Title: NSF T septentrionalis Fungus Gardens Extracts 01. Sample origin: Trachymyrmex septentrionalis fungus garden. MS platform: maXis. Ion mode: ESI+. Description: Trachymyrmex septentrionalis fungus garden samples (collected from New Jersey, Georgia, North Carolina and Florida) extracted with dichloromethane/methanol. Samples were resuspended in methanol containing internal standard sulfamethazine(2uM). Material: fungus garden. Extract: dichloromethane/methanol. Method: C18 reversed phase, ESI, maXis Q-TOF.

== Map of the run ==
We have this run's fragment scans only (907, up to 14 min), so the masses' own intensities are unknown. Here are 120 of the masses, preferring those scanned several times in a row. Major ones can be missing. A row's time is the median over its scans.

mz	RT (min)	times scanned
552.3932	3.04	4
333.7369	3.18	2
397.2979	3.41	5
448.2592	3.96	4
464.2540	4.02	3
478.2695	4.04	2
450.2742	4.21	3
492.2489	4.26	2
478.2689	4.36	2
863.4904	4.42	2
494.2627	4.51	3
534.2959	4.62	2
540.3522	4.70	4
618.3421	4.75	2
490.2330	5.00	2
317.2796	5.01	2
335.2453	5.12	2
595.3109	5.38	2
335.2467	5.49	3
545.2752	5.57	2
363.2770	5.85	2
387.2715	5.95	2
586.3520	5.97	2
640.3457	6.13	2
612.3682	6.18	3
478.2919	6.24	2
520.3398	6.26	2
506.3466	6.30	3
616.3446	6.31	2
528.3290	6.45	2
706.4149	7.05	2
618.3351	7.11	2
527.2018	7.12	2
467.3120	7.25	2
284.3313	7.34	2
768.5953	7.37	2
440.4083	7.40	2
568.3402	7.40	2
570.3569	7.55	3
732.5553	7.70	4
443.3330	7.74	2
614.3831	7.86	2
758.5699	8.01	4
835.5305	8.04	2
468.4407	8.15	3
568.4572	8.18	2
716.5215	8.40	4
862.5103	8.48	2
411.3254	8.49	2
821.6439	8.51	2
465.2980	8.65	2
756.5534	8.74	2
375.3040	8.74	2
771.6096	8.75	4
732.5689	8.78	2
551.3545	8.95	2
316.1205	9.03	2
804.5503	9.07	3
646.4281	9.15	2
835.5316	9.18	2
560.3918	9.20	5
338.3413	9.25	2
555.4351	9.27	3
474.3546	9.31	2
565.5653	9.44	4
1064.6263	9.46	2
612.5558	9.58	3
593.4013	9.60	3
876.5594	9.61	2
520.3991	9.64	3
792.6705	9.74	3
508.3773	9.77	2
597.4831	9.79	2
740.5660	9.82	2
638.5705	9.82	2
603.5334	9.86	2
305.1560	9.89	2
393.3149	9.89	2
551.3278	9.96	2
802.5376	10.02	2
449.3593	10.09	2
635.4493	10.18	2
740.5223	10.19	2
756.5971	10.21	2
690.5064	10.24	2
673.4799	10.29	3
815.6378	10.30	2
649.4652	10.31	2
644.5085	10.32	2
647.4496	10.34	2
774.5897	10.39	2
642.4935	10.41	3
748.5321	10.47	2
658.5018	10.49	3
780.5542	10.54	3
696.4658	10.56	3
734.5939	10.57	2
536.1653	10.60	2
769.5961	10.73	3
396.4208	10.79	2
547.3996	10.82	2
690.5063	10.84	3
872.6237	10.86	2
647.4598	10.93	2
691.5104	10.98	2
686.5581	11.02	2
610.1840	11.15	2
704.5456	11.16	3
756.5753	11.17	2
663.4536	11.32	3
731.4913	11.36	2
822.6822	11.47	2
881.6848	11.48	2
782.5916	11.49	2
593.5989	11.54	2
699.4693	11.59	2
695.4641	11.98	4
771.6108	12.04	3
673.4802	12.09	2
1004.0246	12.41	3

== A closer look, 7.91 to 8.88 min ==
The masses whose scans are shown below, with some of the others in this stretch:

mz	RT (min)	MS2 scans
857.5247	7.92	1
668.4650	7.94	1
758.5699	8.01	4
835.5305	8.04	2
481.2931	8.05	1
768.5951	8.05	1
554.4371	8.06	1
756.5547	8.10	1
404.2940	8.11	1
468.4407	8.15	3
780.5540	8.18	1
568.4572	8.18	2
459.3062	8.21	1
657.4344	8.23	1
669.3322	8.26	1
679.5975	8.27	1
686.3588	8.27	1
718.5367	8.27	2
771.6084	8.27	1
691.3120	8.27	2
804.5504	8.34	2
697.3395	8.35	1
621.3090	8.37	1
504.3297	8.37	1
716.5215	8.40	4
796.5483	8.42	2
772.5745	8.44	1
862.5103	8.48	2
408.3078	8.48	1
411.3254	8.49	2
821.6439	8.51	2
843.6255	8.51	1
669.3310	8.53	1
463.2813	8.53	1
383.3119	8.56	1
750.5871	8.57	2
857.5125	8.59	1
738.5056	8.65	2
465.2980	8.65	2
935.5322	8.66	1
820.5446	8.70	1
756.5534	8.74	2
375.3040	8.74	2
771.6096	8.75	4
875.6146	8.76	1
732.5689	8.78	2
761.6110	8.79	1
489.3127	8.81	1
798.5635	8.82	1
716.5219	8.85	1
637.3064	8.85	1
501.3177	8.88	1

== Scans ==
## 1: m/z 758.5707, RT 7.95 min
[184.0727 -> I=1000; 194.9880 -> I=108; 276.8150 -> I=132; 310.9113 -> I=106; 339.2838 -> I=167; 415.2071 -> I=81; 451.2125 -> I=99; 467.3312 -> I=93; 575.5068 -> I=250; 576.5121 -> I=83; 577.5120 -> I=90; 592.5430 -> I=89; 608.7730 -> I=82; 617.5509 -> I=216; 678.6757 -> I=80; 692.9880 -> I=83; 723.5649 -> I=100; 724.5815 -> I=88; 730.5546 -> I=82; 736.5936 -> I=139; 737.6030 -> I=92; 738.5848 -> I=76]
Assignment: Ion formula probably C42H81NO8P+. Estimated probability 0.69.
Peaks: 184.0727: C5H15NO4P+; 575.5068: C40H65NO+•; 617.5509: C40H73O4+ (C2H8NO4P lost)

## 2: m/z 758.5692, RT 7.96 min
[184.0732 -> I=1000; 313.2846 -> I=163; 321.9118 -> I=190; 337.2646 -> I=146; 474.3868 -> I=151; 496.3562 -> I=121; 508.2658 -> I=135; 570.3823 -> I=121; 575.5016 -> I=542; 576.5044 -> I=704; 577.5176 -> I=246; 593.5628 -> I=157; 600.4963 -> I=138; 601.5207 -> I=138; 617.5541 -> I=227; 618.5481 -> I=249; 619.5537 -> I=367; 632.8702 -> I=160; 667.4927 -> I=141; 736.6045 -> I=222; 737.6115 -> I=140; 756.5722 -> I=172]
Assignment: Ion formula probably C42H81NO8P+. Estimated probability 0.83. Class: Glycerophospholipids.
Peaks: 184.0732: C5H15NO4P+; 496.3562: C28H51NO4P+; 575.5016: C37H67O4+ (C5H14NO4P lost); 577.5176: C37H69O4+ (C5H12NO4P lost); 601.5207: C39H69O4+; 619.5537: C39H73NO4+•; 667.4927: C38H70NO6P+•

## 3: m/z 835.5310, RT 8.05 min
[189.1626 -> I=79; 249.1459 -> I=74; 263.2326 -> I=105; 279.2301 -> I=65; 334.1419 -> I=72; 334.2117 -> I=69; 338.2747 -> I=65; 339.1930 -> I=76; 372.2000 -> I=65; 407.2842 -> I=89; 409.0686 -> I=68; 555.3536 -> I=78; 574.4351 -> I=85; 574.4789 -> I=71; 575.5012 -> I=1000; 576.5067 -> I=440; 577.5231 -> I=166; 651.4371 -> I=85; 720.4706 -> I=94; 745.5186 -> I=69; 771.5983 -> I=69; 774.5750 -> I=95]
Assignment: Probably PI 34:2, C43H79O13P, as [M+H]+. Estimated probability 0.75.
Peaks: 339.1930: C15H32O6P+; 555.3536: C30H51O9+; 575.5012: C37H67O4+

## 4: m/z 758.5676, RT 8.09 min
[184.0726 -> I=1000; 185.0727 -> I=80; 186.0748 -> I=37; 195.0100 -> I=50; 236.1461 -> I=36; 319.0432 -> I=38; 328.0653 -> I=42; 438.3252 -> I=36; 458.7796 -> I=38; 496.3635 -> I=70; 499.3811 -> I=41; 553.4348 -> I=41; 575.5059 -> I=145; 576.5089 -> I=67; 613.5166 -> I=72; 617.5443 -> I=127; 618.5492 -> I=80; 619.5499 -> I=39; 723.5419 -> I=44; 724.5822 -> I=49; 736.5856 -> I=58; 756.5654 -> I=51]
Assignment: Composition C42H81NO8P+; not identified further. Estimated probability 0.91. Class: Glycerophospholipids.
Peaks: 184.0726: C5H15NO4P+; 613.5166: C40H69O4+

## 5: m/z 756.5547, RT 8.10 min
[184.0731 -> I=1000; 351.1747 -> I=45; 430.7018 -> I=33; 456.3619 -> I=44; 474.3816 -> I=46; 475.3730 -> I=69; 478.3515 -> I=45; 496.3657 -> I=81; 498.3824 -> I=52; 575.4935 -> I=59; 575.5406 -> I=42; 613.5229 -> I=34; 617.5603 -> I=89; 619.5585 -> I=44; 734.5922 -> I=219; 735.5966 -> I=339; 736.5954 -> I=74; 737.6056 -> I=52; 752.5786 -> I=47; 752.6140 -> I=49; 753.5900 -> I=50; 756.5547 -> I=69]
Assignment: [M+H]+ of PC 34:3, C42H78NO8P (rule-based lipid annotation).
Peaks: 184.0731: C5H15NO4P+; 478.3515: C28H48NO5+; 575.5406: C38H71O3+ (C4H8NO5P lost); 756.5547: precursor

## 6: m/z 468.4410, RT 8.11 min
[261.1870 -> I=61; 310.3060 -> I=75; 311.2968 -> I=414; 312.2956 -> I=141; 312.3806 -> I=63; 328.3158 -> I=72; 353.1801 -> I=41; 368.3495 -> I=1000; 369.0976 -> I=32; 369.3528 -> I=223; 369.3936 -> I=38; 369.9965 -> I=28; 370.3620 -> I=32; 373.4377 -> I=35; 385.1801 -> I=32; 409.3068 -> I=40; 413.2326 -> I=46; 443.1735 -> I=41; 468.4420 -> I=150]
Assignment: Composition C29H58NO3+; not identified further. This scan alone may not settle the call.

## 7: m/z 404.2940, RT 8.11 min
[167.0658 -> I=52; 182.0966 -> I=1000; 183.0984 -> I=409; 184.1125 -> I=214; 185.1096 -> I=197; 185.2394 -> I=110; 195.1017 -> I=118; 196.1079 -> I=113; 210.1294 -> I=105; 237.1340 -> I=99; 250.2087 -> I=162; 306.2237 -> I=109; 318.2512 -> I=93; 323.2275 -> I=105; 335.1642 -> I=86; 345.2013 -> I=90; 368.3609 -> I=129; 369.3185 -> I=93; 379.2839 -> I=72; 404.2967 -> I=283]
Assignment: Ion formula probably C28H38NO+.

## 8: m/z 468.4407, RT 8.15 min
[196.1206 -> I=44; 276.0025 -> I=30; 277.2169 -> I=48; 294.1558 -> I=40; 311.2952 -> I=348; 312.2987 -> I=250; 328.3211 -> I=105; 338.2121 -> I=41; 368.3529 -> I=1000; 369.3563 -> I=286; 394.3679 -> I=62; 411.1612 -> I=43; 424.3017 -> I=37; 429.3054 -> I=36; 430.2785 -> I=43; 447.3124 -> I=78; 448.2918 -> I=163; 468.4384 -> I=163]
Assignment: Composition C29H58NO3+; not identified further. This scan alone may not settle the call. Estimated probability 0.96.
Peaks: 311.2952: C20H39O2+ (C9H19NO lost); 328.3211: C20H42NO2+ (C9H16O lost); 368.3529: C23H46NO2+ (C6H12O lost); 394.3679: C25H48NO2+ (C4H10O lost); 468.4384: precursor

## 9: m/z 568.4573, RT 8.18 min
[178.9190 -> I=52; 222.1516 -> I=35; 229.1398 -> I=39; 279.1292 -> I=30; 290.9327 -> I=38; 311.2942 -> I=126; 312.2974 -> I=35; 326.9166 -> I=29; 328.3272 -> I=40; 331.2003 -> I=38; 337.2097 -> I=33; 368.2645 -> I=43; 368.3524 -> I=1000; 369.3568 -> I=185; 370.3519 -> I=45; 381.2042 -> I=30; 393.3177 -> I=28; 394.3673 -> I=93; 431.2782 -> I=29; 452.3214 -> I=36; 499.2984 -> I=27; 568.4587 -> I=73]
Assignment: Likely formula C33H61NO6 ([M+H]+, ion C33H62NO6+). This scan alone may not settle the call. Estimated probability 0.79.
Possible structures for C33H61NO6 [M+H]+ (probability): CCCCCCCCCCCCCCCCCC(=O)OCCN1C(C)(C)CC(OC(=O)CCC(=O)O)CC1(C)C (in silico) 0.15; other 0.85
Peaks: 311.2942: C20H39O2+; 368.3524: C23H46NO2+; 394.3673: C25H48NO2+ (C8H14O4 lost); 568.4587: precursor

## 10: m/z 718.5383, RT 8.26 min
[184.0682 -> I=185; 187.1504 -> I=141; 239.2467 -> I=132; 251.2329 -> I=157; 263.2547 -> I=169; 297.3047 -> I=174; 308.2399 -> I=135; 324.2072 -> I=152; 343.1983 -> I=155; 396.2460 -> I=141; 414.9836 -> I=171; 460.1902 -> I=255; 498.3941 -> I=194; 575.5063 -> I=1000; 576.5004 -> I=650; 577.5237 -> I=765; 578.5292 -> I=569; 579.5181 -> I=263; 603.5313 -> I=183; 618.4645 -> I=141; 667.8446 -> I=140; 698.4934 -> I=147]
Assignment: Ion formula probably C39H77NO8P+. This scan alone may not settle the call.

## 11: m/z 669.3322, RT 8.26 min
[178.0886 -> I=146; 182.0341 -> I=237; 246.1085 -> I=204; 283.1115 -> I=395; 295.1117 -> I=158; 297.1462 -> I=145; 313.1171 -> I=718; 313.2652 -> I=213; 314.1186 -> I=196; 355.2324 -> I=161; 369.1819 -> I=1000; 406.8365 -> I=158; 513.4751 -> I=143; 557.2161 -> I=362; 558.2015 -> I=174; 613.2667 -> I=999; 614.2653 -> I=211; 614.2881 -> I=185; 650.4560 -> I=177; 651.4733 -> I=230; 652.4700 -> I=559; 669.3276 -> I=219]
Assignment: Ion formula probably C34H55O9P2+. Another ion of the same compound would help confirm this.

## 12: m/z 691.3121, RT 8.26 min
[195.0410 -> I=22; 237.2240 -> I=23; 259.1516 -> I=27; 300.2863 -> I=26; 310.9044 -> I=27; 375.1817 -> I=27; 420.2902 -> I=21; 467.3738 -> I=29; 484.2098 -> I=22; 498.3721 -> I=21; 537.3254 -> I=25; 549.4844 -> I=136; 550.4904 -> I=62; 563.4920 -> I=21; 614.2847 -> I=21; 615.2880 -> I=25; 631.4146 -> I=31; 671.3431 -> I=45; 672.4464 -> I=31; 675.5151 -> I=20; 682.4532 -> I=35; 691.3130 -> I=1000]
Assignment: Ion formula probably C34H54NaO9P2+. Another ion of the same compound would help confirm this.

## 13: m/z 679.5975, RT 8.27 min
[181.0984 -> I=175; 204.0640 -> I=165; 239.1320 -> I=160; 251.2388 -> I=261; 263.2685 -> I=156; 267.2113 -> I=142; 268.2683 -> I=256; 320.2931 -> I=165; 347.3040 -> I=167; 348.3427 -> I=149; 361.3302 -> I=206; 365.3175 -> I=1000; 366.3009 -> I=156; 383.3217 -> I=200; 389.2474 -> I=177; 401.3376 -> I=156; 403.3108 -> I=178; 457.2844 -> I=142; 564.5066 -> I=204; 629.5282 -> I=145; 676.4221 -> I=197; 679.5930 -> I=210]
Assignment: Ion formula probably C41H79N2O5+.

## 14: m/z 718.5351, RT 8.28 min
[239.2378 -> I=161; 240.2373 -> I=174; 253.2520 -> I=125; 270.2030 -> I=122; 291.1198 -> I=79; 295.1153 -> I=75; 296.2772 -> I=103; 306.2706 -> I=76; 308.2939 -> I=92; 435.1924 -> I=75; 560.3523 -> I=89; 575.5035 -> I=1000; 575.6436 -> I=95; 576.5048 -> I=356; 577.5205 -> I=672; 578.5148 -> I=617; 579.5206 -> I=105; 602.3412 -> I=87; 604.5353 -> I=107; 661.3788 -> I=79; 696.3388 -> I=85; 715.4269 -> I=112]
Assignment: Composition C39H77NO8P+; not identified further. Estimated probability 0.91.
Peaks: 239.2378: C16H31O+; 253.2520: C17H33O+; 291.1198: C9H24O8P+; 308.2939: C20H38NO+; 575.5035: C37H67O4+; 577.5205: C37H69O4+ (C2H8NO4P lost); 578.5148: C36H68NO4+ (C3H9O4P lost)

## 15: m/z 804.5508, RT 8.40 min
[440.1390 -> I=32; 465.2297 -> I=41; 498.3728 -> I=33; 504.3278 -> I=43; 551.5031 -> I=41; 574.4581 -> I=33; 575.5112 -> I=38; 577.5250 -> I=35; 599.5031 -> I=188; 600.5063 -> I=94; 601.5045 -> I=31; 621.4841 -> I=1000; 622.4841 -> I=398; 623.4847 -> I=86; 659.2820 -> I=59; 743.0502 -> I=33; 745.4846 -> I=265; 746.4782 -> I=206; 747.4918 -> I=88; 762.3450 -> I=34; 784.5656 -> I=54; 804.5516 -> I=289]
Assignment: A weak lead: PC 36:4, C44H80NO8P, [M+Na]+. Estimated probability 0.53.
Peaks: 600.5063: C33H72NNaO4P+; 747.4918: C41H73NaO8P+ (C3H7N lost); 804.5516: precursor

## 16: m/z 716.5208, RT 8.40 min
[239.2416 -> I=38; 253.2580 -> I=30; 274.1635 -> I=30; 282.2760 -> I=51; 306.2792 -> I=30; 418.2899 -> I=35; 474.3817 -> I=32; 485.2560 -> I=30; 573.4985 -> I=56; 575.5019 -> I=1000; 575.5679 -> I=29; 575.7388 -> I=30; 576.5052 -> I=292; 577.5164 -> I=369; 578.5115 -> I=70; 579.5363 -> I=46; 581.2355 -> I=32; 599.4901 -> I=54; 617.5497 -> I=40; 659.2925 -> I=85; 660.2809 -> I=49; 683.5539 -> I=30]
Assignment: Lipid: PE 34:2 (C39H74NO8P, [M+H]+).
Peaks: 573.4985: C34H70O4P+ (C5H5NO4 lost); 575.5019: C37H67O4+ (C2H8NO4P lost); 577.5164: C37H69O4+ (C2H6NO4P lost); 579.5363: C37H71O4+ (C2H4NO4P lost)

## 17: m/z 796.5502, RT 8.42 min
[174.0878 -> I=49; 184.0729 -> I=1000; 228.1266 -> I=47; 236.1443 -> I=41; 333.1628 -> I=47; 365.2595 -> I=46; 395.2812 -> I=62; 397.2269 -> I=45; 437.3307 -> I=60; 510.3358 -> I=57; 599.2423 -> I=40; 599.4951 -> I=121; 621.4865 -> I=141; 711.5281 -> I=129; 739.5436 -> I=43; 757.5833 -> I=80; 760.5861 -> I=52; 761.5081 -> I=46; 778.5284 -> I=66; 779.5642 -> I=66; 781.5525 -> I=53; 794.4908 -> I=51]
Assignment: A weak lead: PC 36:5;O, C44H78NO9P, [M+H]+. This scan alone may not settle the call. Estimated probability 0.67.
Peaks: 184.0729: C5H15NO4P+; 236.1443: C17H18N+; 333.1628: C26H21+; 510.3358: C28H49NO5P+; 761.5081: C44H74O8P+ (H2O + NH3 lost)

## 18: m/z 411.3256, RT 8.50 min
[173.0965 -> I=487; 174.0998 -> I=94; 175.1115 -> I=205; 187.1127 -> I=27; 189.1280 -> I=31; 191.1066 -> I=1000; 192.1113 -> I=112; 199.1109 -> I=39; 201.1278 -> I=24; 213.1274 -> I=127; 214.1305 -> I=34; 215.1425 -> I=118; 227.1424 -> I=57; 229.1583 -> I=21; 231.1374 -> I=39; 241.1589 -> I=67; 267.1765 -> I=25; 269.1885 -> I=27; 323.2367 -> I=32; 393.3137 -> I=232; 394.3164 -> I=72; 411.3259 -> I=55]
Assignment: Composition C28H43O2+; not identified further. Estimated probability 1.00.
Peaks: 173.0965: C12H13O+; 175.1115: C12H15O+; 191.1066: C12H15O2+; 213.1274: C15H17O+ (C13H26O lost); 215.1425: C15H19O+ (C13H24O lost); 227.1424: C16H19O+ (C12H24O lost); 241.1589: C17H21O+ (C11H22O lost); 393.3137: C28H41O+ (H2O lost); 411.3259: precursor

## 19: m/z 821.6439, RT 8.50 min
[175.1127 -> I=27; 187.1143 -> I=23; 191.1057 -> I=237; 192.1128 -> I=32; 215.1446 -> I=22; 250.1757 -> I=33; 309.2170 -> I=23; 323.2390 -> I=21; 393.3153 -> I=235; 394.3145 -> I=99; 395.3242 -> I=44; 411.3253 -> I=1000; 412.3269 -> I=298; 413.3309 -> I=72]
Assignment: Likely formula C28H42O2 ([2M+H]+, ion C56H85O4+). Another ion of the same compound would help confirm this. Estimated probability 0.80.
Peaks: 191.1057: C12H15O2+; 393.3153: C28H41O+; 411.3253: C28H43O2+

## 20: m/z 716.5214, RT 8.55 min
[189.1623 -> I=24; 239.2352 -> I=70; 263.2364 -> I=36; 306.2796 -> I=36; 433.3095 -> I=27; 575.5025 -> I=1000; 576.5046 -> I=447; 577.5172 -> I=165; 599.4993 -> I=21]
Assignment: PE 34:2, C39H74NO8P, [M+H]+; phosphatidylethanolamine by its class-specific fragments. Only the total of carbons and double bonds is known.
Peaks: 575.5025: C37H67O4+ (C2H8NO4P lost); 577.5172: C37H69O4+ (C2H6NO4P lost)

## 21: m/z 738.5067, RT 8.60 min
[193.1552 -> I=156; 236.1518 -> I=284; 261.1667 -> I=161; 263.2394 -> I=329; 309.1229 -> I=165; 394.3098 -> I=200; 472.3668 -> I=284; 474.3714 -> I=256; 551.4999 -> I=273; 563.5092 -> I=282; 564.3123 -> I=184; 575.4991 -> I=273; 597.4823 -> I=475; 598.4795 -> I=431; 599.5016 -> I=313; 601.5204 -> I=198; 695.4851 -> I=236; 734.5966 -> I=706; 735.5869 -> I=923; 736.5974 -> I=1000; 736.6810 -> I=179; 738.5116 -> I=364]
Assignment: Ion formula probably C39H74NNaO8P+. Another ion of the same compound would help confirm this.

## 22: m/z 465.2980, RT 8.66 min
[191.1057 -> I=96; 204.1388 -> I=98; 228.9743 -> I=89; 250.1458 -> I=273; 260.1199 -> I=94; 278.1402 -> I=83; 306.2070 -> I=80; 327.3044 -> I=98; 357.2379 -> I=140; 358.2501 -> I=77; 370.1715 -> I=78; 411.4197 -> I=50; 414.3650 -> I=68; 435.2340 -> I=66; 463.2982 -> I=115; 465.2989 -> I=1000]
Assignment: Ion formula probably C28H42NaO4+. Another ion of the same compound would help confirm this.

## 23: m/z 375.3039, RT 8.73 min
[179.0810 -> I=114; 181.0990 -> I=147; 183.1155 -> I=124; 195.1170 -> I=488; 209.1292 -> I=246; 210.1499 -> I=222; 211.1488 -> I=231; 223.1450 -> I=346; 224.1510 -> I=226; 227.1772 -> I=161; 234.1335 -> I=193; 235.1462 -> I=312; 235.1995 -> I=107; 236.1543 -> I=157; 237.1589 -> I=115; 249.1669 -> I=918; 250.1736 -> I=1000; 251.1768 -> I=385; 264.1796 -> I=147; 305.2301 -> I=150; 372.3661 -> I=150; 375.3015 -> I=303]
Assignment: Ion formula probably C28H39+. This scan alone may not settle the call. Much of the strong signal is not assigned to this ion.

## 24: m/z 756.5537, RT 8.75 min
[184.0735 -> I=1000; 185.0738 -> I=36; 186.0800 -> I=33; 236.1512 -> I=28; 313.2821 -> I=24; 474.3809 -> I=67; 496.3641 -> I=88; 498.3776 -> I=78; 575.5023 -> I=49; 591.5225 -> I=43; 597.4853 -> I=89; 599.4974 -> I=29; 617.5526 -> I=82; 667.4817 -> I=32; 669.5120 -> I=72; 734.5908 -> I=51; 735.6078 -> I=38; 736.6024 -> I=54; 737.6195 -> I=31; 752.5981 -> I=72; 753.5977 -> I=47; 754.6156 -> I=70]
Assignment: Fragments are those of a phosphatidylcholine. Mass fits PC 34:3, C42H78NO8P, as [M+H]+.
Peaks: 184.0735: C5H15NO4P+; 575.5023: C37H67O4+ (C5H12NO4P lost); 617.5526: C40H73O4+ (C2H6NO4P lost)

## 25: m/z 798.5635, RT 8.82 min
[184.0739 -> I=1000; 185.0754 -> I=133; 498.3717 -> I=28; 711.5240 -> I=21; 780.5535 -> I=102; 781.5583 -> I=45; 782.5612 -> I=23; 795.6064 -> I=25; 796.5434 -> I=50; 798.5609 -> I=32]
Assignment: Lipid PC 36:4;O (C44H80NO9P, [M+H]+); chains and positions are not fixed. Estimated probability 0.90.
Peaks: 184.0739: C5H15NO4P+; 780.5535: C44H79NO8P+ (H2O lost); 798.5609: precursor

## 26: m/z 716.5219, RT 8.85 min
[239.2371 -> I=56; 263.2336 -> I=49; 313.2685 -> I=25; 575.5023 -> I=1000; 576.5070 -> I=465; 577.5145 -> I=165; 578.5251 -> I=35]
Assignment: Lipid: PE 34:2 (C39H74NO8P, [M+H]+).
Peaks: 239.2371: C16H31O+; 575.5023: C37H67O4+ (C2H8NO4P lost)

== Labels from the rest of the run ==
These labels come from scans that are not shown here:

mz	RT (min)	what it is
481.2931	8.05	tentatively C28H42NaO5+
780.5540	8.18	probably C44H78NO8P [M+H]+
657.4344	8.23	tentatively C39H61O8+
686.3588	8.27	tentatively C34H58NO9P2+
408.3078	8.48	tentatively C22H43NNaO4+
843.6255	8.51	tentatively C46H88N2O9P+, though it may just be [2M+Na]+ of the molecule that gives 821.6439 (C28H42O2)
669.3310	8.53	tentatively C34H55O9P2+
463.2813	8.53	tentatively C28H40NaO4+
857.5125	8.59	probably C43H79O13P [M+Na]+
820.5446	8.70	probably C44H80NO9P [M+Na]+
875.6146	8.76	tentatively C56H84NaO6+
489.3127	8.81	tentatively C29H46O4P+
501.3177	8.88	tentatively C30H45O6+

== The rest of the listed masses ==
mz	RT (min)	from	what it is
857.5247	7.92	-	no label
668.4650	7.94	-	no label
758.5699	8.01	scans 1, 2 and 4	tentatively C42H81NO8P+
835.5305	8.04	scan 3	likely PI 34:2, C43H79O13P [M+H]+
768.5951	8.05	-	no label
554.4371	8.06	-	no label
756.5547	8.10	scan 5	PC 34:3, C42H78NO8P [M+H]+
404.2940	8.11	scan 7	tentatively C28H38NO+
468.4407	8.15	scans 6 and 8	probably C29H58NO3+
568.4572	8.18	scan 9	probably C33H61NO6 [M+H]+
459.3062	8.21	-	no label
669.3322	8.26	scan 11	tentatively C34H55O9P2+
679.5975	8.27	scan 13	tentatively C41H79N2O5+
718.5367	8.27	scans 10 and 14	tentatively C39H77NO8P+
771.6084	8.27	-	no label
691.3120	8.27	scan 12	tentatively C34H54NaO9P2+
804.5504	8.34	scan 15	tentatively PC 36:4, C44H80NO8P [M+Na]+
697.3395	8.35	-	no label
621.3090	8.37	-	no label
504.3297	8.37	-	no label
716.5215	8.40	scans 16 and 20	PE 34:2, C39H74NO8P [M+H]+
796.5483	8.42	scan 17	tentatively PC 36:5;O, C44H78NO9P [M+H]+
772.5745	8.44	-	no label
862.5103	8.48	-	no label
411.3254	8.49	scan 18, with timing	probably [M+H]+ of the molecule that gives 821.6439 (C28H42O2)
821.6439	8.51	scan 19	probably C28H42O2 [2M+H]+
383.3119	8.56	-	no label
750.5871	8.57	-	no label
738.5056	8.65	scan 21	tentatively C39H74NNaO8P+
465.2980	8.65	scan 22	tentatively C28H42NaO4+
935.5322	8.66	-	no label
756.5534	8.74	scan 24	PC 34:3, C42H78NO8P [M+H]+
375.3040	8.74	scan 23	tentatively C28H39+ (the spectrum may be mixed)
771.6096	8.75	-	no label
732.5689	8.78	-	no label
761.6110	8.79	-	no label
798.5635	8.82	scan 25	PC 36:4;O, C44H80NO9P [M+H]+
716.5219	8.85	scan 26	PE 34:2, C39H74NO8P [M+H]+
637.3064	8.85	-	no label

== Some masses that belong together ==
- At 8.51 min, 2 masses probably come from one molecule, C28H42O2: 821.6439 [2M+H]+ and 411.3254 [M+H]+.